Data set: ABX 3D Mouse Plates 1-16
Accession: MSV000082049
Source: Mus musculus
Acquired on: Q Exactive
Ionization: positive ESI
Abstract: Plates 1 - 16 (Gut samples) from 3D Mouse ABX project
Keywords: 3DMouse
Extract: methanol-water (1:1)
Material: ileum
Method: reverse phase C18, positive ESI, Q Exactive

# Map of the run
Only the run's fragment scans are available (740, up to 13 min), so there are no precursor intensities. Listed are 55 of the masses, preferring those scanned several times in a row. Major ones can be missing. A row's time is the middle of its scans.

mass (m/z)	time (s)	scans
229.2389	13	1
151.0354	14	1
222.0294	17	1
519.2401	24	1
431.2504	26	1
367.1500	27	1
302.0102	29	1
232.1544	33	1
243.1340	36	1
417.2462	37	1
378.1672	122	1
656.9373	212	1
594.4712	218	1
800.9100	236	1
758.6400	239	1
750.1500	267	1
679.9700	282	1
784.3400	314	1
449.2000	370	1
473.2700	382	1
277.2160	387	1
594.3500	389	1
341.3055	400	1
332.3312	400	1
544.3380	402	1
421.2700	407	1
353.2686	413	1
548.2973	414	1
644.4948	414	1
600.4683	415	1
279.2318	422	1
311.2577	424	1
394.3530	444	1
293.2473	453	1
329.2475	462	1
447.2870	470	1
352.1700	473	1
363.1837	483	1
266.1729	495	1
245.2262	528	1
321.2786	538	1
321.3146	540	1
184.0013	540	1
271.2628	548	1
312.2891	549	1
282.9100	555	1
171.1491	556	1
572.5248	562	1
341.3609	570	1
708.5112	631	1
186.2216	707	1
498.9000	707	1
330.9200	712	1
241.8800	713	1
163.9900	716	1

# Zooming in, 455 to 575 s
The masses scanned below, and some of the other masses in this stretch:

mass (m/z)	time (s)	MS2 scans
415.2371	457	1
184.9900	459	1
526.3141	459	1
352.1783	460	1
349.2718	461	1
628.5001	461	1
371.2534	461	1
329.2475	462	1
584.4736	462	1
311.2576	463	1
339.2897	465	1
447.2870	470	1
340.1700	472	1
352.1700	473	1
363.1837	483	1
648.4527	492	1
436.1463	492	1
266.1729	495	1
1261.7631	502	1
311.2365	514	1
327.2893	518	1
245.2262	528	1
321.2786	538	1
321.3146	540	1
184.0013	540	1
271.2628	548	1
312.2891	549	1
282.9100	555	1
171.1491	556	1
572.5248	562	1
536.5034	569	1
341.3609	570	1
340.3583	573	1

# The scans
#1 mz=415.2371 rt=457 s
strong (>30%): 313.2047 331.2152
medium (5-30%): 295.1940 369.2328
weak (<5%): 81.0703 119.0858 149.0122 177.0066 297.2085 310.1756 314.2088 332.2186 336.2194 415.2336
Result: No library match. Tentative formulas, best first: C19H35N4O4S+, score 0.18. Precursor loses CH2O2 to 369.2328.

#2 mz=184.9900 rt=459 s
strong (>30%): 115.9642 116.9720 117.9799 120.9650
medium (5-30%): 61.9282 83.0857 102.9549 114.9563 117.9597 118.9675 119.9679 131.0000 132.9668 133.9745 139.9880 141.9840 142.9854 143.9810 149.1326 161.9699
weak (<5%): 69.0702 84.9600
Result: Likely inorganic or metal-containing ion. (p = 0.80)

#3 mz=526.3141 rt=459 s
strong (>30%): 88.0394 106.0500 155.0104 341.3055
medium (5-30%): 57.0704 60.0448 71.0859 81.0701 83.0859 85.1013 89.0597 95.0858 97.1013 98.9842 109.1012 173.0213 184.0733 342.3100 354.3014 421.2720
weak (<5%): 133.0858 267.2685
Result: Tentatively the lipid LPS 18:0 (C24H48NO9P, [M+H]+). (p = 0.92).
Annotated peaks:
- m/z 57.0704 C4H9+
- m/z 60.0448 C2H6NO+
- m/z 71.0859 C5H11+
- m/z 81.0701 C6H9+
- m/z 83.0859 C6H11+
- m/z 85.1013 C6H13+
- m/z 88.0394 C3H6NO2+
- m/z 89.0597 C4H9O2+
- m/z 95.0858 C7H11+
- m/z 97.1013 C7H13+
- m/z 98.9842 H4O4P+
- m/z 106.0500 C3H8NO3+
- m/z 109.1012 C8H13+
- m/z 155.0104 C3H8O5P+
- m/z 173.0213 C3H10O6P+
- m/z 184.0733 C5H15NO4P+
- m/z 341.3055 C21H41O3+ (loss of C3H8NO6P)
- m/z 354.3014 C21H40NO3+ (loss of C3H9O6P)
- m/z 421.2720 C21H42O6P+ (loss of C3H7NO3)

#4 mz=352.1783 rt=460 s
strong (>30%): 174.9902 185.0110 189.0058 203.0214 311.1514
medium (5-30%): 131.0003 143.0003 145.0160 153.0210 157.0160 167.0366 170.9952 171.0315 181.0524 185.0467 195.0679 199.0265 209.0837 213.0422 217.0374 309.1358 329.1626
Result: Likely metal adduct ion. (p = 0.76)

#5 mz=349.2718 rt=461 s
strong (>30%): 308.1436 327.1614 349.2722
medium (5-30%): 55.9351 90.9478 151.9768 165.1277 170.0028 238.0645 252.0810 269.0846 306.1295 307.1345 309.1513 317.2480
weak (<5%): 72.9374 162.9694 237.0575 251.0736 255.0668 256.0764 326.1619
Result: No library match. Formula: undetermined.

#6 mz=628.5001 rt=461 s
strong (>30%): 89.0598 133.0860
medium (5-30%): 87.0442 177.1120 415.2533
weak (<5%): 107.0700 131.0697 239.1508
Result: Tentatively CCCCCCCCCCCCCCOCCOCCOCCOCCOCCOCCOCCOCCOCCO or a related isomer (C32H66O10, [M+NH4]+). (p = 0.66). Likely class: Organooxygen compounds.
Annotated peaks:
- m/z 87.0442 C4H7O2+
- m/z 89.0598 C4H9O2+
- m/z 133.0860 C6H13O3+
- m/z 177.1120 C8H17O4+
- m/z 415.2533 C18H39O10+

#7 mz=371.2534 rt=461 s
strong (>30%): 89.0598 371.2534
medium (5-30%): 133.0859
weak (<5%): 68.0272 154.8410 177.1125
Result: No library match. Tentative formulas, best first: C19H35N2O5+, score 0.47. By mass alone: 133.0859 C6H13O3+, 89.0598 C4H9O2+. Possible markers: 133.0859 (polyethylene glycol unit), 89.0598 (polyethylene glycol unit).

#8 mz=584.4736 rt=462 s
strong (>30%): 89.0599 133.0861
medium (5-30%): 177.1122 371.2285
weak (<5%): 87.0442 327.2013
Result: Tentatively CCCCCCCCCCCCCCOCCOCCOCCOCCOCCOCCOCCOCCO or a related isomer (C30H62O9, [M+NH4]+). (p = 0.60). Likely class: Organooxygen compounds.
Annotated peaks:
- m/z 89.0599 C4H9O2+
- m/z 133.0861 C6H13O3+
- m/z 177.1122 C8H17O4+
- m/z 371.2285 C16H35O9+

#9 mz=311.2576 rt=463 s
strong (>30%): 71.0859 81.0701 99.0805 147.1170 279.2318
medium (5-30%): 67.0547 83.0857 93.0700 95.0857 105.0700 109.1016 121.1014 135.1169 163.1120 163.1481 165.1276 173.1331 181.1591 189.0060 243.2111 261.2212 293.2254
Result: Tentatively the lipid FA 18:2;O methyl ester (C19H34O3, [M+H]+). (p = 0.64).
Annotated peaks:
- m/z 67.0547 C5H7+
- m/z 71.0859 C5H11+
- m/z 81.0701 C6H9+
- m/z 83.0857 C6H11+
- m/z 93.0700 C7H9+
- m/z 95.0857 C7H11+
- m/z 99.0805 C6H11O+
- m/z 105.0700 C8H9+
- m/z 109.1016 C8H13+
- m/z 121.1014 C9H13+ (loss of C10H22O3)
- m/z 135.1169 C10H15+ (loss of C9H20O3)
- m/z 147.1170 C11H15+
- m/z 163.1120 C11H15O+
- m/z 163.1481 C12H19+ (loss of C7H16O3)
- m/z 165.1276 C11H17O+ (loss of C8H18O2)
- m/z 181.1591 C12H21O+ (loss of C7H14O2)
- m/z 243.2111 C18H27+
- m/z 261.2212 C18H29O+
- m/z 279.2318 C18H31O2+ (loss of CH4O)

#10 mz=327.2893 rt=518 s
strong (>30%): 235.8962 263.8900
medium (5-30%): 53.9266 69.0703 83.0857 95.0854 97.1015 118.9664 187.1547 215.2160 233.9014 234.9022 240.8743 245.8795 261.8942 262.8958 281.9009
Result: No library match. Formula: undetermined. By mass alone: 97.1015 C7H13+, 95.0854 C7H11+, 83.0857 C6H11+, 69.0703 C5H9+.

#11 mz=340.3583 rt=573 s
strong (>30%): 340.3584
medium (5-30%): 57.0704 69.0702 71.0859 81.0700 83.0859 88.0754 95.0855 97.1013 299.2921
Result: Tentatively Docosanamide, CCCCCCCCCCCCCCCCCCCCCC(N)=O or a related isomer (C22H45NO, [M+H]+). (p = 0.53).
Annotated peaks:
- m/z 57.0704 C4H9+
- m/z 69.0702 C5H9+
- m/z 71.0859 C5H11+
- m/z 81.0700 C6H9+
- m/z 83.0859 C6H11+
- m/z 88.0754 C4H10NO+
- m/z 95.0855 C7H11+
- m/z 97.1013 C7H13+
- m/z 340.3584 precursor

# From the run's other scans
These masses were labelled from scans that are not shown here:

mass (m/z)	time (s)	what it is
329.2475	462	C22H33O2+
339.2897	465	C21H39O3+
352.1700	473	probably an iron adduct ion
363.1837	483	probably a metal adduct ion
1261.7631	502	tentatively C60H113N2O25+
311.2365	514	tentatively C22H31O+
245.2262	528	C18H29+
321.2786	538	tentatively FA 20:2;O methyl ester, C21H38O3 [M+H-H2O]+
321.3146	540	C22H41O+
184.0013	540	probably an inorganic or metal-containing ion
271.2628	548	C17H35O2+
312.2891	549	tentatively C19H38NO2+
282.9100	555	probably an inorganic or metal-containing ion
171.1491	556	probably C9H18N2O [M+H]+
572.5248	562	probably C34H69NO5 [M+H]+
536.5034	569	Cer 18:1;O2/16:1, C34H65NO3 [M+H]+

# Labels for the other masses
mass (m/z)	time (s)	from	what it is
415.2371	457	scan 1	unknown
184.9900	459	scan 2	probably an inorganic or metal-containing ion
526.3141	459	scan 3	tentatively LPS 18:0, C24H48NO9P [M+H]+
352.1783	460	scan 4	probably a metal adduct ion
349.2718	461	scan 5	unknown
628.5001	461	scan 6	tentatively CCCCCCCCCCCCCCOCCOCCOCCOCCOCCOCCOCCOCCOCCO or an isomer, C32H66O10 [M+NH4]+, usually a lab contaminant
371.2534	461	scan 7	unknown
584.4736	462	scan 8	tentatively CCCCCCCCCCCCCCOCCOCCOCCOCCOCCOCCOCCOCCO or an isomer, C30H62O9 [M+NH4]+, usually a lab contaminant
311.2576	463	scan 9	tentatively FA 18:2;O methyl ester, C19H34O3 [M+H]+
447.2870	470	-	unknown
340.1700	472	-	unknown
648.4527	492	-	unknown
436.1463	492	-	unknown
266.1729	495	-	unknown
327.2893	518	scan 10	unknown
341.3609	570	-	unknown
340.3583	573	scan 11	tentatively Docosanamide or an isomer, C22H45NO [M+H]+, usually a lab contaminant